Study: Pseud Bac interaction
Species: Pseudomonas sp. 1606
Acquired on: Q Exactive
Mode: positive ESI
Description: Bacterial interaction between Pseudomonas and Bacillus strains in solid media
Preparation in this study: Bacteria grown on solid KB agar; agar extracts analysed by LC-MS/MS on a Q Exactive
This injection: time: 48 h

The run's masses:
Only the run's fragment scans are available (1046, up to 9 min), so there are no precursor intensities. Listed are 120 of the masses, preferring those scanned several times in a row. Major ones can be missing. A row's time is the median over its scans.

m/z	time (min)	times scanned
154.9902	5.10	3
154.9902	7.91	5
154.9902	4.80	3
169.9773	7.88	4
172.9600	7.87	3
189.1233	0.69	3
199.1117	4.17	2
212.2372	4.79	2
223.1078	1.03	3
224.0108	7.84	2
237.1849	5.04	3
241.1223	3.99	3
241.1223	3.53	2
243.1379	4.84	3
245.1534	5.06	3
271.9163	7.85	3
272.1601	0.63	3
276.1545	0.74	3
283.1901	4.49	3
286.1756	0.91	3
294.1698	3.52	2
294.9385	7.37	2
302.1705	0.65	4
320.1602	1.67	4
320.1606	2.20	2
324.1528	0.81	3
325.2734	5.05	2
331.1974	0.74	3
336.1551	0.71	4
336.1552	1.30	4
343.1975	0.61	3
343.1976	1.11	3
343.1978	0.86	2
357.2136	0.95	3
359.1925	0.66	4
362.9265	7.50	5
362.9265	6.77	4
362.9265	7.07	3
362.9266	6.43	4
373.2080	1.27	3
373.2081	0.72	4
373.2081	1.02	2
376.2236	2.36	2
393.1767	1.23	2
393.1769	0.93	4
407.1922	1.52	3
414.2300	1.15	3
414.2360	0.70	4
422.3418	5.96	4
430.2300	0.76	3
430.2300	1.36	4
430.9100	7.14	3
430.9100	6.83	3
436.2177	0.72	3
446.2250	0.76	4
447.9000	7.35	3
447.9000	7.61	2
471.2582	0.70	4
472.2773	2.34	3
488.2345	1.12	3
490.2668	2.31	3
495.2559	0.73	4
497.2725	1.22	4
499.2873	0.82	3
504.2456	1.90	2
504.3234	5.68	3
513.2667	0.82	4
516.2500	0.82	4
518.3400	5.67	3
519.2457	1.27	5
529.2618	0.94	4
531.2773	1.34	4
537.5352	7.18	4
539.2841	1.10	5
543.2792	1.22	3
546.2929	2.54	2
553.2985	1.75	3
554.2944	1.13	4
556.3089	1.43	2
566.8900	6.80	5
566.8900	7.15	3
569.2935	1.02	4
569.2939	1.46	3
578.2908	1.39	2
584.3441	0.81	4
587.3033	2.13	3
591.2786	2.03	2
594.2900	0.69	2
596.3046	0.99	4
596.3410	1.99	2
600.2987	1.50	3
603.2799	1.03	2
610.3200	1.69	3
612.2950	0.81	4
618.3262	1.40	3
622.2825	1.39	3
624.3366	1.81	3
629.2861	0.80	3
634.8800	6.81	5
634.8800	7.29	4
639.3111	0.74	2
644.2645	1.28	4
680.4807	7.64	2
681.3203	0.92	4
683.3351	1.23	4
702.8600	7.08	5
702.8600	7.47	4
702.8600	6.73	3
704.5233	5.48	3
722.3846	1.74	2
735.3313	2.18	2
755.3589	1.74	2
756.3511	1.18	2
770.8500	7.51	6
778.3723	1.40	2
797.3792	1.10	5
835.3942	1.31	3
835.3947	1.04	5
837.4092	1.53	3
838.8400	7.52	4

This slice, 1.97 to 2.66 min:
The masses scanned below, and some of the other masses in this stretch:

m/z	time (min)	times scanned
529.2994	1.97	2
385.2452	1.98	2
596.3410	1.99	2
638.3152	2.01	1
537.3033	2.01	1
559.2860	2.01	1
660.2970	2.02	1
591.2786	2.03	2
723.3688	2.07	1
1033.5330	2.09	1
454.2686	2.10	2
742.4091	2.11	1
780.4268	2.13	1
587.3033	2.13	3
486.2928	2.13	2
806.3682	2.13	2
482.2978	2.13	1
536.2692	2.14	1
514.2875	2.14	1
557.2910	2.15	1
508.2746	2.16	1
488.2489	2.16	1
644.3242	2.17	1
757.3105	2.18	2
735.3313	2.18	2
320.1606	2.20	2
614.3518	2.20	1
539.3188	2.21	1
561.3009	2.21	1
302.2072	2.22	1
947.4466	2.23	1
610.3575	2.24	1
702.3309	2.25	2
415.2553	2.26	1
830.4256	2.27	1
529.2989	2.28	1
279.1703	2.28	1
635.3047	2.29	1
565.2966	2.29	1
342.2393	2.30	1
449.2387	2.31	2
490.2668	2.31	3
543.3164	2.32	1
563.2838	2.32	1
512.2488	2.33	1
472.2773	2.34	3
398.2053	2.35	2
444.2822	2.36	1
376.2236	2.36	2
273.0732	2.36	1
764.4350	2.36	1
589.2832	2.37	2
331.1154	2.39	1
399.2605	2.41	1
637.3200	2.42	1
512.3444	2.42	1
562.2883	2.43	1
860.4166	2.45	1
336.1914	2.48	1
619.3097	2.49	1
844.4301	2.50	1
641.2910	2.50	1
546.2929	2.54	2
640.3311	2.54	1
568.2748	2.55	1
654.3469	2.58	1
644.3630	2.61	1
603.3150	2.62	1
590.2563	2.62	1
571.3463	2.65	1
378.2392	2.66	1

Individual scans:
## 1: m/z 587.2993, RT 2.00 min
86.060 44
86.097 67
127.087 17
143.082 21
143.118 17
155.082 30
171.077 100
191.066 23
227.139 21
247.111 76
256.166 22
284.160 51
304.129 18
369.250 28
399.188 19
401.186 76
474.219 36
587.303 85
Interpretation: C25H43N6O10+; most likely C25H42N6O10 as [M+H]+. No structure assigned. This scan alone may not settle the call.
Fragment ions:
- m/z 587.303 C25H43N6O10+ precursor
- m/z 474.219 C19H32N5O9+
- m/z 401.186 C13H29N4O10+
- m/z 399.188 C17H27N4O7+
- m/z 304.129 C15H18N3O4+
- m/z 284.160 C13H22N3O4+
- m/z 256.166 C12H22N3O3+
- m/z 247.111 C18H15O+
- m/z 227.139 C11H19N2O3+
- m/z 191.066 C6H11N2O5+
- m/z 171.077 C7H11N2O3+
- m/z 155.082 C7H11N2O2+
- m/z 143.118 C7H15N2O+
- m/z 143.082 C6H11N2O2+
- m/z 127.087 C6H11N2O+
- m/z 86.097 C5H12N+
- m/z 86.060 C4H8NO+

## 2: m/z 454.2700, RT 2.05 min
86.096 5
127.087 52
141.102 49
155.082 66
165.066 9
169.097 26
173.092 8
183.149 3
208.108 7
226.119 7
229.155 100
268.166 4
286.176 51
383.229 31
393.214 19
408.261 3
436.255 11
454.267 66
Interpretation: C21H36N5O6+; most likely C21H35N5O6 as [M+H]+. No structure assigned.
Fragment ions:
- m/z 454.267 C21H36N5O6+ precursor
- m/z 436.255 C21H34N5O5+
- m/z 393.214 C19H29N4O5+
- m/z 383.229 C18H31N4O5+
- m/z 286.176 C13H24N3O4+
- m/z 229.155 C11H21N2O3+
- m/z 226.119 C10H16N3O3+
- m/z 208.108 C10H14N3O2+
- m/z 173.092 C7H13N2O3+
- m/z 169.097 C8H13N2O2+
- m/z 165.066 C8H9N2O2+
- m/z 155.082 C7H11N2O2+
- m/z 141.102 C7H13N2O+
- m/z 127.087 C6H11N2O+
- m/z 86.096 C5H12N+

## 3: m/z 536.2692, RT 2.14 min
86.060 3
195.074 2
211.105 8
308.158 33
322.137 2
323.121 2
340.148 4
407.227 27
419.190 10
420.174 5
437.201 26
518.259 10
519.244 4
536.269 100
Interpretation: C23H39N5NaO8+; most likely C23H39N5O8 as [M+Na]+. No structure assigned.
Fragment ions:
- m/z 536.269 C23H39N5NaO8+ precursor
- m/z 519.244 C23H36N4NaO8+
- m/z 518.259 C23H37N5NaO7+
- m/z 407.227 C18H32N4NaO5+
- m/z 211.105 C8H16N2NaO3+
- m/z 195.074 C7H12N2NaO3+
- m/z 86.060 C4H8NO+

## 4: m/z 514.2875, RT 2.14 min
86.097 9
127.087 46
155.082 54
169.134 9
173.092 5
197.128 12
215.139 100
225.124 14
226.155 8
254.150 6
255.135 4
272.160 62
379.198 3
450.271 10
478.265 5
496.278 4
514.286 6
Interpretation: Appears at about the same time as scan 3, and together they fit one molecule, C23H39N5O8, as [M+Na]+ there and [M+H]+ here. So this ion is probably C23H40N5O8+.
Candidates for C23H39N5O8 [M+H]+, with the chance of each:
- CC(C)CC(NC(=O)C(N)CCC(=O)O)C(=O)NCC(=O)N1CCCC1C(=O)NC(C(=O)O)C(C)C (in silico) (0.11)
- CCC(C)C(NC(=O)C(N)CCC(=O)O)C(=O)NCC(=O)N1CCCC1C(=O)NC(C(=O)O)C(C)C (in silico) (0.03)
- none of these (0.86)
Fragment ions:
- m/z 514.286 C23H40N5O8+ precursor
- m/z 496.278 C23H38N5O7+
- m/z 478.265 C23H36N5O6+
- m/z 450.271 C22H36N5O5+
- m/z 272.160 C12H22N3O4+
- m/z 254.150 C12H20N3O3+
- m/z 226.155 C11H20N3O2+
- m/z 225.124 C11H17N2O3+
- m/z 215.139 C10H19N2O3+
- m/z 197.128 C10H17N2O2+
- m/z 173.092 C7H13N2O3+
- m/z 169.134 C9H17N2O+
- m/z 155.082 C7H11N2O2+
- m/z 127.087 C6H11N2O+
- m/z 86.097 C5H12N+

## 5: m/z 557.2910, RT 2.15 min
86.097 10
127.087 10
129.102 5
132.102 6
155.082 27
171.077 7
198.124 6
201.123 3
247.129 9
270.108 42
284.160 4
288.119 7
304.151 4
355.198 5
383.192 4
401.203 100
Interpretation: C24H41N6O9+; most likely C24H40N6O9 as [M+H]+. No structure assigned. Class: Carboxylic acids and derivatives.
Fragment ions:
- m/z 401.203 C17H29N4O7+
- m/z 304.151 C12H22N3O6+
- m/z 288.119 C11H18N3O6+
- m/z 270.108 C11H16N3O5+
- m/z 247.129 C10H19N2O5+
- m/z 198.124 C9H16N3O2+
- m/z 171.077 C7H11N2O3+
- m/z 155.082 C7H11N2O2+
- m/z 132.102 C6H14NO2+
- m/z 129.102 C6H13N2O+
- m/z 127.087 C6H11N2O+
- m/z 86.097 C5H12N+

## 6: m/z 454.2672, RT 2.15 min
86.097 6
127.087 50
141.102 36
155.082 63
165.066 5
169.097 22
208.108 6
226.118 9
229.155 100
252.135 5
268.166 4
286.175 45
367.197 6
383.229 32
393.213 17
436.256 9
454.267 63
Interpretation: C21H36N5O6+; most likely C21H35N5O6 as [M+H]+. No structure assigned.
Fragment ions:
- m/z 454.267 C21H36N5O6+ precursor
- m/z 436.256 C21H34N5O5+
- m/z 393.213 C19H29N4O5+
- m/z 383.229 C18H31N4O5+
- m/z 367.197 C17H27N4O5+
- m/z 286.175 C13H24N3O4+
- m/z 268.166 C13H22N3O3+
- m/z 252.135 C12H18N3O3+
- m/z 229.155 C11H21N2O3+
- m/z 226.118 C10H16N3O3+
- m/z 208.108 C10H14N3O2+
- m/z 169.097 C8H13N2O2+
- m/z 165.066 C8H9N2O2+
- m/z 155.082 C7H11N2O2+
- m/z 141.102 C7H13N2O+
- m/z 127.087 C6H11N2O+
- m/z 86.097 C5H12N+

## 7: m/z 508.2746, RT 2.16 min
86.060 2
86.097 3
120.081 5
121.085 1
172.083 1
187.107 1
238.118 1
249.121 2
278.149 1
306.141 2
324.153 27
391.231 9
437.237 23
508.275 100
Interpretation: Fragments with one fitting formula: 120.081 C8H10N+, 86.097 C5H12N+, 86.060 C4H8NO+. Possible markers: 120.081 (phenylalanine immonium). No formula scored well. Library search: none.

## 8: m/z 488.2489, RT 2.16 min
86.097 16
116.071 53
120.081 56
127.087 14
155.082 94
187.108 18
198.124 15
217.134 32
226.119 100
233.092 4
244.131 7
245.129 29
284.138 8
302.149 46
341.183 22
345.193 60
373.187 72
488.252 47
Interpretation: C24H34N5O6+; most likely C24H33N5O6 as [M+H]+. No structure assigned.
Candidates for C24H33N5O6 [M+H]+, with the chance of each:
- CC(NC(=O)CNC(=O)C1CCCN1C(=O)C(N)Cc1ccccc1)C(=O)N1CCCC1C(=O)O (in silico) (0.16)
- none of these (0.84)
Fragment ions:
- m/z 488.252 C24H34N5O6+ precursor
- m/z 373.187 C19H25N4O4+
- m/z 345.193 C18H25N4O3+
- m/z 341.183 C15H25N4O5+
- m/z 302.149 C16H20N3O3+
- m/z 284.138 C16H18N3O2+
- m/z 245.129 C14H17N2O2+
- m/z 233.092 C12H13N2O3+
- m/z 226.119 C10H16N3O3+
- m/z 217.134 C13H17N2O+
- m/z 198.124 C9H16N3O2+
- m/z 187.108 C8H15N2O3+
- m/z 155.082 C7H11N2O2+
- m/z 127.087 C6H11N2O+
- m/z 120.081 C8H10N+
- m/z 116.071 C5H10NO2+
- m/z 86.097 C5H12N+

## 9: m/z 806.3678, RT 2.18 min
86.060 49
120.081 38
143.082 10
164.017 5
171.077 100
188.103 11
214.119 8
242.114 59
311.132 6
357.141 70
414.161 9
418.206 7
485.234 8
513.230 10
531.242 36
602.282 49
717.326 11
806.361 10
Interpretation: C35H52N9O13+; most likely C35H51N9O13 as [M+H]+. No structure assigned.
Candidates for C35H51N9O13 [M+H]+, with the chance of each:
- CC(NC(=O)C(NC(=O)CNC(=O)C(CC(=O)O)NC(=O)C(C)NC(=O)CNC(=O)C1CC(O)CN1C(=O)C(Cc1ccccc1)NC(=O)CN)C(C)C)C(=O)O (in silico) (0.14)
- none of these (0.86)
Fragment ions:
- m/z 806.361 C35H52N9O13+ precursor
- m/z 214.119 C9H16N3O3+
- m/z 188.103 C7H14N3O3+
- m/z 171.077 C7H11N2O3+
- m/z 143.082 C6H11N2O2+
- m/z 120.081 C8H10N+
- m/z 86.060 C4H8NO+

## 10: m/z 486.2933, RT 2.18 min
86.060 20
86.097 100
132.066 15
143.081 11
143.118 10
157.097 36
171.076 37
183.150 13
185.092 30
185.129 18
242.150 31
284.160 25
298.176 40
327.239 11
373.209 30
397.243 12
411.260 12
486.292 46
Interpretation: Best ion formula, uncertain: C22H40N5O7+. The call may need more than this one scan.
Fragment ions:
- m/z 486.292 C22H40N5O7+ precursor
- m/z 411.260 C20H35N4O5+
- m/z 397.243 C19H33N4O5+
- m/z 373.209 C16H29N4O6+
- m/z 327.239 C16H31N4O3+
- m/z 298.176 C14H24N3O4+
- m/z 284.160 C13H22N3O4+
- m/z 242.150 C11H20N3O3+
- m/z 185.129 C9H17N2O2+
- m/z 185.092 C8H13N2O3+
- m/z 183.150 C10H19N2O+
- m/z 171.076 C7H11N2O3+
- m/z 157.097 C7H13N2O2+
- m/z 143.118 C7H15N2O+
- m/z 143.081 C6H11N2O2+
- m/z 132.066 C5H10NO3+
- m/z 86.097 C5H12N+
- m/z 86.060 C4H8NO+

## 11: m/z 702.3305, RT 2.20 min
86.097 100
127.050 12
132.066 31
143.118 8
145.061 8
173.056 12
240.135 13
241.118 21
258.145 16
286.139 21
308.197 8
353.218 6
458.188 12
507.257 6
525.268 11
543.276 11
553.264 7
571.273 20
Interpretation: C29H48N7O13+; most likely C29H47N7O13 as [M+H]+. No structure assigned. Class: Carboxylic acids and derivatives.
Fragment ions:
- m/z 308.197 C16H26N3O3+
- m/z 240.135 C11H18N3O3+
- m/z 173.056 C6H9N2O4+
- m/z 145.061 C5H9N2O3+
- m/z 143.118 C7H15N2O+
- m/z 132.066 C5H10NO3+
- m/z 127.050 C5H7N2O2+
- m/z 86.097 C5H12N+

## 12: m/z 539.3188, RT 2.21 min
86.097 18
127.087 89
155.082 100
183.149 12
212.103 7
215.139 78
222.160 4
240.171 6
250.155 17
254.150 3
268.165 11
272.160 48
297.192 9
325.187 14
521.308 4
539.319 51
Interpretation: C25H43N6O7+; most likely C25H42N6O7 as [M+H]+. No structure assigned.
Candidates for C25H42N6O7 [M+H]+, with the chance of each:
- CCC(C)C(NC(=O)C1CCCN1C(=O)CN)C(=O)NCC(=O)N1CCCC1C(=O)NC(C(=O)O)C(C)C (0.25)
- CC(C)CC(NC(=O)C1CCCN1C(=O)CN)C(=O)NCC(=O)N1CCCC1C(=O)NC(C(=O)O)C(C)C (in silico) (0.06)
- none of these (0.69)
Fragment ions:
- m/z 539.319 C25H43N6O7+ precursor
- m/z 325.187 C15H25N4O4+
- m/z 272.160 C12H22N3O4+
- m/z 268.165 C13H22N3O3+
- m/z 250.155 C13H20N3O2+
- m/z 240.171 C12H22N3O2+
- m/z 222.160 C12H20N3O+
- m/z 215.139 C10H19N2O3+
- m/z 212.103 C9H14N3O3+
- m/z 183.149 C10H19N2O+
- m/z 155.082 C7H11N2O2+
- m/z 127.087 C6H11N2O+
- m/z 86.097 C5H12N+

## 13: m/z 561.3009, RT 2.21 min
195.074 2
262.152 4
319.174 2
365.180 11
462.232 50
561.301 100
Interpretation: Appears at about the same time as scan 12, and the two masses fit one molecule, C25H42N6O7, as [M+H]+ there and [M+Na]+ here. That would make the ion C25H42N6NaO7+.
Candidates for C25H42N6O7 [M+Na]+, with the chance of each:
- CCC(C)C(NC(=O)C1CCCN1C(=O)CN)C(=O)NCC(=O)N1CCCC1C(=O)NC(C(=O)O)C(C)C (0.12)
- CC(C)CC(NC(=O)C1CCCN1C(=O)CN)C(=O)NCC(=O)N1CCCC1C(=O)NC(C(=O)O)C(C)C (in silico) (0.03)
- none of these (0.85)

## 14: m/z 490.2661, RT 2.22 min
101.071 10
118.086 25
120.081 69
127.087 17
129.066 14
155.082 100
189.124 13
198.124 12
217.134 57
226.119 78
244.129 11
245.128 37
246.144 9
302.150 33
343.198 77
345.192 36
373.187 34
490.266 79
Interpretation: C24H36N5O6+; most likely C24H35N5O6 as [M+H]+. No structure assigned.
Candidates for C24H35N5O6 [M+H]+, with the chance of each:
- CC(NC(=O)CNC(=O)C1CCCN1C(=O)C(N)Cc1ccccc1)C(=O)NC(C(=O)O)C(C)C (in silico) (0.22)
- none of these (0.78)
Fragment ions:
- m/z 490.266 C24H36N5O6+ precursor
- m/z 373.187 C19H25N4O4+
- m/z 345.192 C18H25N4O3+
- m/z 343.198 C15H27N4O5+
- m/z 302.150 C16H20N3O3+
- m/z 246.144 C10H20N3O4+
- m/z 245.128 C14H17N2O2+
- m/z 244.129 C10H18N3O4+
- m/z 226.119 C10H16N3O3+
- m/z 217.134 C13H17N2O+
- m/z 198.124 C9H16N3O2+
- m/z 189.124 C8H17N2O3+
- m/z 155.082 C7H11N2O2+
- m/z 129.066 C5H9N2O2+
- m/z 127.087 C6H11N2O+
- m/z 120.081 C8H10N+
- m/z 118.086 C5H12NO2+
- m/z 101.071 C4H9N2O+

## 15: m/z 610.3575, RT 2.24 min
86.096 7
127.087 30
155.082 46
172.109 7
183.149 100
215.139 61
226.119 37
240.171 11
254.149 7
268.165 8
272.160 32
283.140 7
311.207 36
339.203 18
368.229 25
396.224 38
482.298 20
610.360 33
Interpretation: C28H48N7O8+; most likely C28H47N7O8 as [M+H]+. No structure assigned.
Fragment ions:
- m/z 610.360 C28H48N7O8+ precursor
- m/z 482.298 C23H40N5O6+
- m/z 396.224 C18H30N5O5+
- m/z 268.165 C13H22N3O3+
- m/z 254.149 C12H20N3O3+
- m/z 240.171 C12H22N3O2+
- m/z 226.119 C10H16N3O3+
- m/z 215.139 C10H19N2O3+
- m/z 183.149 C10H19N2O+
- m/z 172.109 C7H14N3O2+
- m/z 155.082 C7H11N2O2+
- m/z 127.087 C6H11N2O+
- m/z 86.096 C5H12N+

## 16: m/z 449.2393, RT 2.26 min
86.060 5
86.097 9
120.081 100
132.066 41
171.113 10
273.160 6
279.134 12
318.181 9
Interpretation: C22H33N4O6+; most likely C22H32N4O6 as [M+H]+. No structure assigned. Class: Carboxylic acids and derivatives.
Candidates for C22H32N4O6 [M+H]+, with the chance of each:
- CC(C)CC(N)C(=O)NCC(=O)NC(Cc1ccccc1)C(=O)N1CC(O)CC1C(=O)O (in silico) (0.17)
- none of these (0.83)
Fragment ions:
- m/z 318.181 C17H24N3O3+
- m/z 279.134 C14H19N2O4+
- m/z 273.160 C16H21N2O2+
- m/z 171.113 C8H15N2O2+
- m/z 132.066 C5H10NO3+
- m/z 120.081 C8H10N+
- m/z 86.097 C5H12N+
- m/z 86.060 C4H8NO+

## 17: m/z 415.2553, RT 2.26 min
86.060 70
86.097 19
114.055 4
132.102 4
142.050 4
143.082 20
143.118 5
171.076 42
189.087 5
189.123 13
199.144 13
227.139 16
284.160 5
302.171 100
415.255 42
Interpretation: C19H35N4O6+; most likely C19H34N4O6 as [M+H]+. No structure assigned.
Fragment ions:
- m/z 415.255 C19H35N4O6+ precursor
- m/z 302.171 C13H24N3O5+
- m/z 284.160 C13H22N3O4+
- m/z 227.139 C11H19N2O3+
- m/z 199.144 C10H19N2O2+
- m/z 189.123 C8H17N2O3+
- m/z 189.087 C7H13N2O4+
- m/z 171.076 C7H11N2O3+
- m/z 143.118 C7H15N2O+
- m/z 143.082 C6H11N2O2+
- m/z 142.050 C6H8NO3+
- m/z 132.102 C6H14NO2+
- m/z 114.055 C5H8NO2+
- m/z 86.097 C5H12N+
- m/z 86.060 C4H8NO+

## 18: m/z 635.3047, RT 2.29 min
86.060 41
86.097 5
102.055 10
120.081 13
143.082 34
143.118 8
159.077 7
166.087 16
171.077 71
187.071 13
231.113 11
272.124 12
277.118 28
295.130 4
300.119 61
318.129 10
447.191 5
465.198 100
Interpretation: C29H43N6O10+; most likely C29H42N6O10 as [M+H]+. No structure assigned.
Candidates for C29H42N6O10 [M+H]+, with the chance of each:
- CCC(C)C(NC(=O)CN)C(=O)N1CC(O)CC1C(=O)NCC(=O)NC(CCC(=O)O)C(=O)NC(Cc1ccccc1)C(=O)O (in silico) (0.13)
- CC(C)CC(NC(=O)CN)C(=O)N1CC(O)CC1C(=O)NCC(=O)NC(CCC(=O)O)C(=O)NC(Cc1ccccc1)C(=O)O (in silico) (0.06)
- none of these (0.81)
Fragment ions:
- m/z 465.198 C21H29N4O8+
- m/z 447.191 C26H27N2O5+
- m/z 300.119 C12H18N3O6+
- m/z 272.124 C11H18N3O5+
- m/z 231.113 C13H15N2O2+
- m/z 187.071 C7H11N2O4+
- m/z 171.077 C7H11N2O3+
- m/z 166.087 C9H12NO2+
- m/z 159.077 C6H11N2O3+
- m/z 143.118 C7H15N2O+
- m/z 143.082 C6H11N2O2+
- m/z 120.081 C8H10N+
- m/z 102.055 C4H8NO2+
- m/z 86.097 C5H12N+
- m/z 86.060 C4H8NO+

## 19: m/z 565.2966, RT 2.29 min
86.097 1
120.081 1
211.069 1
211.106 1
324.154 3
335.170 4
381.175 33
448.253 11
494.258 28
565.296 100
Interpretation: C24H42N6NaO8+; most likely C24H42N6O8 as [M+Na]+. No structure assigned.
Fragment ions:
- m/z 565.296 C24H42N6NaO8+ precursor
- m/z 86.097 C5H12N+

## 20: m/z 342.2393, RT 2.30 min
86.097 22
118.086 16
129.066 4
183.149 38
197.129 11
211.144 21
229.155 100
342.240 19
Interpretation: [M+H]+ of C17H31N3O4. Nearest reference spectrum diprotin A, CCC(C)C(N)C(=O)N1CCCC1C(=O)NC(C(=O)O)C(C)CC; the fit is partial, so an isomer is as likely.
Fragment ions:
- m/z 342.240 C17H32N3O4+ precursor
- m/z 229.155 C11H21N2O3+
- m/z 211.144 C11H19N2O2+
- m/z 183.149 C10H19N2O+
- m/z 86.097 C5H12N+

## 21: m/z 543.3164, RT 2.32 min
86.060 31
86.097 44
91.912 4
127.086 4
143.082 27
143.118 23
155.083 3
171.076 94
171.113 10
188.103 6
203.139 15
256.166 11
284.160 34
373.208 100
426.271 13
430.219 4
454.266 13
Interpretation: Comes out with scan 19, and together they fit one molecule, C24H42N6O8, as [M+Na]+ there and [M+H]+ here. So this ion is probably C24H43N6O8+.
Fragment ions:
- m/z 454.266 C21H36N5O6+
- m/z 426.271 C20H36N5O5+
- m/z 373.208 C16H29N4O6+
- m/z 284.160 C13H22N3O4+
- m/z 256.166 C12H22N3O3+
- m/z 203.139 C9H19N2O3+
- m/z 188.103 C7H14N3O3+
- m/z 171.113 C8H15N2O2+
- m/z 171.076 C7H11N2O3+
- m/z 143.118 C7H15N2O+
- m/z 143.082 C6H11N2O2+
- m/z 86.097 C5H12N+
- m/z 86.060 C4H8NO+

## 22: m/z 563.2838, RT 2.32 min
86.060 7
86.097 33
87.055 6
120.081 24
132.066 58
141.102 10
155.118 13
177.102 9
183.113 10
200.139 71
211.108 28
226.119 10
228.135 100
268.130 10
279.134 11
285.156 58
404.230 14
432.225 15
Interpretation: C26H39N6O8+; most likely C26H38N6O8 as [M+H]+. No structure assigned.
Candidates for C26H38N6O8 [M+H]+, with the chance of each:
- CC(C)CC(NC(=O)C(N)CC(N)=O)C(=O)NCC(=O)NC(Cc1ccccc1)C(=O)N1CC(O)CC1C(=O)O (in silico) (0.13)
- none of these (0.87)
Fragment ions:
- m/z 432.225 C21H30N5O5+
- m/z 268.130 C12H18N3O4+
- m/z 228.135 C10H18N3O3+
- m/z 226.119 C10H16N3O3+
- m/z 211.108 C10H15N2O3+
- m/z 200.139 C9H18N3O2+
- m/z 183.113 C9H15N2O2+
- m/z 177.102 C10H13N2O+
- m/z 155.118 C8H15N2O+
- m/z 141.102 C7H13N2O+
- m/z 132.066 C5H10NO3+
- m/z 120.081 C8H10N+
- m/z 87.055 C3H7N2O+
- m/z 86.097 C5H12N+
- m/z 86.060 C4H8NO+

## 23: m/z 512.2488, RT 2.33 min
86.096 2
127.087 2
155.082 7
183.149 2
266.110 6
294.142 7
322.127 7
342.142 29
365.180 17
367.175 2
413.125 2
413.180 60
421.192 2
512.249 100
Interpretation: Elutes with scan 14, and together they fit one molecule, C24H35N5O6, as [M+H]+ there and [M+Na]+ here. So this ion is probably C24H35N5NaO6+.
Fragment ions:
- m/z 512.249 C24H35N5NaO6+ precursor
- m/z 127.087 C6H11N2O+
- m/z 86.096 C5H12N+

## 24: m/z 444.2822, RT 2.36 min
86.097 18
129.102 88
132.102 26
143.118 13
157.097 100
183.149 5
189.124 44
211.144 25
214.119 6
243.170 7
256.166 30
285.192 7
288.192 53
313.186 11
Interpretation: C20H38N5O6+; most likely C20H37N5O6 as [M+H]+. No structure assigned. Class: Polypeptides.
Fragment ions:
- m/z 313.186 C14H25N4O4+
- m/z 288.192 C13H26N3O4+
- m/z 285.192 C13H25N4O3+
- m/z 256.166 C12H22N3O3+
- m/z 243.170 C12H23N2O3+
- m/z 214.119 C9H16N3O3+
- m/z 211.144 C11H19N2O2+
- m/z 189.124 C8H17N2O3+
- m/z 183.149 C10H19N2O+
- m/z 157.097 C7H13N2O2+
- m/z 143.118 C7H15N2O+
- m/z 132.102 C6H14NO2+
- m/z 129.102 C6H13N2O+
- m/z 86.097 C5H12N+

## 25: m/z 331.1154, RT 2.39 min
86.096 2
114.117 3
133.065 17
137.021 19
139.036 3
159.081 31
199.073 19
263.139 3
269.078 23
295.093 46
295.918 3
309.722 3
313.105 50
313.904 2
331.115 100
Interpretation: C16H20NaO6+; most likely C16H20O6 as [M+Na]+. No structure assigned.
Fragment ions:
- m/z 331.115 C16H20NaO6+ precursor
- m/z 313.105 C16H18NaO5+
- m/z 269.078 C14H14NaO4+
- m/z 199.073 C11H12NaO2+
- m/z 159.081 C11H11O+
- m/z 139.036 C5H8NaO3+
- m/z 137.021 C5H6NaO3+
- m/z 133.065 C9H9O+

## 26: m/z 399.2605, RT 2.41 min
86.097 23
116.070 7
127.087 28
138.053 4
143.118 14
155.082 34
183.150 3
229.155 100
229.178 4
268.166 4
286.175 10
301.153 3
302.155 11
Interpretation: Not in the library, but it fragments like diprotin A (CCC(C)C(N)C(=O)N1CCCC1C(=O)NC(C(=O)O)C(C)CC) offset by +57.0215 = +C2H3NO. Likely C19H34N4O5, observed as [M+H]+. Treat the relationship as a lead only.
Fragment ions:
- m/z 286.175 C13H24N3O4+
- m/z 268.166 C13H22N3O3+
- m/z 229.155 C11H21N2O3+
- m/z 183.150 C10H19N2O+
- m/z 155.082 C7H11N2O2+
- m/z 143.118 C7H15N2O+
- m/z 127.087 C6H11N2O+
- m/z 116.070 C5H10NO2+
- m/z 86.097 C5H12N+

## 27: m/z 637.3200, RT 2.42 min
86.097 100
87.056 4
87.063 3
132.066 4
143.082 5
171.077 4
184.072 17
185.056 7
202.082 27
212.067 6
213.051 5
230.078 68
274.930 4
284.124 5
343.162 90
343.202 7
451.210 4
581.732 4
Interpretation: C29H45N6O10+; most likely C29H44N6O10 as [M+H]+. No structure assigned.
Fragment ions:
- m/z 343.202 C20H27N2O3+
- m/z 284.124 C12H18N3O5+
- m/z 230.078 C8H12N3O5+
- m/z 213.051 C8H9N2O5+
- m/z 212.067 C8H10N3O4+
- m/z 202.082 C7H12N3O4+
- m/z 184.072 C7H10N3O3+
- m/z 171.077 C7H11N2O3+
- m/z 143.082 C6H11N2O2+
- m/z 86.097 C5H12N+

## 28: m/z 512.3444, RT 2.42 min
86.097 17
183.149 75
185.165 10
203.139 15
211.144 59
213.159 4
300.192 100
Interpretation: C25H46N5O6+; most likely C25H45N5O6 as [M+H]+. No structure assigned.
Fragment ions:
- m/z 300.192 C14H26N3O4+
- m/z 213.159 C11H21N2O2+
- m/z 211.144 C11H19N2O2+
- m/z 203.139 C9H19N2O3+
- m/z 185.165 C10H21N2O+
- m/z 183.149 C10H19N2O+
- m/z 86.097 C5H12N+

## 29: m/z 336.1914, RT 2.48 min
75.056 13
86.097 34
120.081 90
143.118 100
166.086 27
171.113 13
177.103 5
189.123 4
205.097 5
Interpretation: [M+H]+ of C17H25N3O4; a weak lead is Gly-Leu-Phe, CC(C)CC(NC(=O)CN)C(=O)NC(Cc1ccccc1)C(=O)O or something close to it.
Candidates for C17H25N3O4 [M+H]+, with the chance of each:
- Gly-Leu-Phe, CC(C)CC(NC(=O)CN)C(=O)NC(Cc1ccccc1)C(=O)O (0.29)
- Gly-Phe-Leu, CC(C)CC(NC(=O)C(Cc1ccccc1)NC(=O)CN)C(=O)O (0.05)
- Gly-Phe-Ile, CCC(C)C(NC(=O)C(Cc1ccccc1)NC(=O)CN)C(=O)O (0.05)
- Gly-Ile-Phe, CCC(C)C(NC(=O)CN)C(=O)NC(Cc1ccccc1)C(=O)O (0.05)
- none of these (0.56)
Fragment ions:
- m/z 205.097 C11H13N2O2+
- m/z 177.103 C10H13N2O+
- m/z 171.113 C8H15N2O2+
- m/z 166.086 C9H12NO2+
- m/z 143.118 C7H15N2O+
- m/z 120.081 C8H10N+
- m/z 86.097 C5H12N+
- m/z 75.056 C2H7N2O+

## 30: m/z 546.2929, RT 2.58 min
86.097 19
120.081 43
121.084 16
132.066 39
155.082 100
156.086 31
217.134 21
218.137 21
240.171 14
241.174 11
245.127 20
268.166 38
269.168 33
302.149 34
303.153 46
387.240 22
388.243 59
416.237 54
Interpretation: C27H40N5O7+; most likely C27H39N5O7 as [M+H]+. No structure assigned. This scan alone may not settle the call.
Fragment ions:
- m/z 416.237 C19H34N3O7+
- m/z 388.243 C18H34N3O6+
- m/z 303.153 C11H21N5O5+•
- m/z 302.149 C16H20N3O3+
- m/z 268.166 C13H22N3O3+
- m/z 240.171 C12H22N3O2+
- m/z 217.134 C13H17N2O+
- m/z 155.082 C7H11N2O2+
- m/z 132.066 C5H10NO3+
- m/z 120.081 C8H10N+
- m/z 86.097 C5H12N+

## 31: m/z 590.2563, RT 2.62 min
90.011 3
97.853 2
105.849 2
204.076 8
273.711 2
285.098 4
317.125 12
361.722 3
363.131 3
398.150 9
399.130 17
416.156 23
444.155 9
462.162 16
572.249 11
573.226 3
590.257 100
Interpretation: Precursor loses H2O to 572.249. No formula scored well. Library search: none.

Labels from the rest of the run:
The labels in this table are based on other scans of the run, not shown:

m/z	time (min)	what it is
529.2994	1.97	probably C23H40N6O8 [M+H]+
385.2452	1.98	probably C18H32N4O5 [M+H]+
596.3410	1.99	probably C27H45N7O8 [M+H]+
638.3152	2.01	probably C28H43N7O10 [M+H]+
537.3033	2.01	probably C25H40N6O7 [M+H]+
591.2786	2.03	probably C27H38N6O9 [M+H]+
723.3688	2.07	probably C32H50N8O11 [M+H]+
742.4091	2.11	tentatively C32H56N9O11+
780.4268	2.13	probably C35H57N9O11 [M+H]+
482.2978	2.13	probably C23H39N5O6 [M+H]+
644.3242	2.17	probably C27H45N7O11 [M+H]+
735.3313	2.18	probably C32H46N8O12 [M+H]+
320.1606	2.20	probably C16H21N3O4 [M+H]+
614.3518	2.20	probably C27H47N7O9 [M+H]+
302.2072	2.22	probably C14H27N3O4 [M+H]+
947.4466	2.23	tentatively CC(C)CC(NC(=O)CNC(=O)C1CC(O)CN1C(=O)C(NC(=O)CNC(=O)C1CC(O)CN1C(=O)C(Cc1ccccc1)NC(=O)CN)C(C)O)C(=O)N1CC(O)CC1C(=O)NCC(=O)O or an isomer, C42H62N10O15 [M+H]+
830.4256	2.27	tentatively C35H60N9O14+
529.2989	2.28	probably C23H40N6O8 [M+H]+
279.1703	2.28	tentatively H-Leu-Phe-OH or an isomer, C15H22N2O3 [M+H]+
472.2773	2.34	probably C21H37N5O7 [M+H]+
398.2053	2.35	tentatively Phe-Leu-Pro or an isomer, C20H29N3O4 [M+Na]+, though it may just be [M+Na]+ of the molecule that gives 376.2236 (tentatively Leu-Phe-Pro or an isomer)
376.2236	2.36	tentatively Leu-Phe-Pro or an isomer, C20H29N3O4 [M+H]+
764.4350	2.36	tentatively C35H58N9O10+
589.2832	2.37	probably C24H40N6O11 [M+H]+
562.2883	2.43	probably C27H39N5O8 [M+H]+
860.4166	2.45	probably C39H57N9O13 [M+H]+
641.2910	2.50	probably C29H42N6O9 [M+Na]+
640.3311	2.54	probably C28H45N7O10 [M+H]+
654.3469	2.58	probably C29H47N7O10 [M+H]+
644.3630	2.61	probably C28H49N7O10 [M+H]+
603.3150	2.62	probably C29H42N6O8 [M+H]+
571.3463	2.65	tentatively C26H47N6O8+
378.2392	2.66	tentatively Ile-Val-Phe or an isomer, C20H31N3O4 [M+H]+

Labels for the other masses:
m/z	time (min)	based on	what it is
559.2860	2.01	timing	probably [M+Na]+ of the molecule that gives 537.3033 (C25H40N6O7)
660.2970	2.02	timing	probably [M+Na]+ of the molecule that gives 638.3152 (C28H43N7O10)
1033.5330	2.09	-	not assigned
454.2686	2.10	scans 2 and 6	probably C21H35N5O6 [M+H]+
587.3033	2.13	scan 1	probably C25H42N6O10 [M+H]+
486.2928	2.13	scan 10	tentatively C22H40N5O7+
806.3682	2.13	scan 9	probably C35H51N9O13 [M+H]+
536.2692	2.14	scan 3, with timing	probably [M+Na]+ of the molecule that gives 514.2875 (C23H39N5O8)
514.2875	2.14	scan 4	probably C23H39N5O8 [M+H]+
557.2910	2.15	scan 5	probably C24H40N6O9 [M+H]+
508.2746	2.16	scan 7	not assigned
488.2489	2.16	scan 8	probably C24H33N5O6 [M+H]+
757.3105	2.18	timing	probably [M+Na]+ of the molecule that gives 735.3313 (C32H46N8O12)
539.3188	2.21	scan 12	probably C25H42N6O7 [M+H]+
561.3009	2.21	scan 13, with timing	probably [M+Na]+ of the molecule that gives 539.3188 (C25H42N6O7)
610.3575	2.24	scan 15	probably C28H47N7O8 [M+H]+
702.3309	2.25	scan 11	probably C29H47N7O13 [M+H]+
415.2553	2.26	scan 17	probably C19H34N4O6 [M+H]+
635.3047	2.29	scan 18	probably C29H42N6O10 [M+H]+
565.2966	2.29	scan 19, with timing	probably [M+Na]+ of the molecule that gives 543.3164 (C24H42N6O8)
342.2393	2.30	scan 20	tentatively diprotin A or an isomer, C17H31N3O4 [M+H]+
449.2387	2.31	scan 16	probably C22H32N4O6 [M+H]+
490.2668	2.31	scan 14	probably C24H35N5O6 [M+H]+
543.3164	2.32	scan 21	probably C24H42N6O8 [M+H]+
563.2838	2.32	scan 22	probably C26H38N6O8 [M+H]+
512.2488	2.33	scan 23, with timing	probably [M+Na]+ of the molecule that gives 490.2668 (C24H35N5O6)
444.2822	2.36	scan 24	probably C20H37N5O6 [M+H]+
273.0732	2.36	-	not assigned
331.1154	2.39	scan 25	probably C16H20O6 [M+Na]+
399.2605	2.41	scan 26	probably C19H34N4O5 [M+H]+
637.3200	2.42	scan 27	probably C29H44N6O10 [M+H]+
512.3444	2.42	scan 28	probably C25H45N5O6 [M+H]+
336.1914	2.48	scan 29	tentatively Gly-Leu-Phe or an isomer, C17H25N3O4 [M+H]+
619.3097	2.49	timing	probably [M+H]+ of the molecule that gives 641.2910 (C29H42N6O9)
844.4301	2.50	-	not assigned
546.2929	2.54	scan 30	probably C27H39N5O7 [M+H]+
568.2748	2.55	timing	probably [M+Na]+ of the molecule that gives 546.2929 (C27H39N5O7)
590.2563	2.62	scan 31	not assigned

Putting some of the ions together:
- At 2.01 min, 2 masses probably come from one molecule, C28H43N7O10: 638.3152 [M+H]+ and 660.2970 [M+Na]+.
- At 2.01 min, 2 masses probably come from one molecule, C25H40N6O7: 537.3033 [M+H]+ and 559.2860 [M+Na]+.
- At 2.14 min, 2 masses probably come from one molecule, C23H39N5O8: 514.2875 [M+H]+ and 536.2692 [M+Na]+.
- At 2.18 min, 2 masses probably come from one molecule, C32H46N8O12: 735.3313 [M+H]+ and 757.3105 [M+Na]+.
- At 2.21 min, 2 masses probably come from one molecule, C25H42N6O7: 539.3188 [M+H]+ and 561.3009 [M+Na]+.
- At 2.31 min, 2 masses probably come from one molecule, C24H35N5O6: 490.2668 [M+H]+ and 512.2488 [M+Na]+.
- At 2.32 min, 2 masses probably come from one molecule, C24H42N6O8: 543.3164 [M+H]+ and 565.2966 [M+Na]+.
- At 2.50 min, 2 masses probably come from one molecule, C29H42N6O9: 641.2910 [M+Na]+ and 619.3097 [M+H]+.
- At 2.54 min, 2 masses probably come from one molecule, C27H39N5O7: 546.2929 [M+H]+ and 568.2748 [M+Na]+.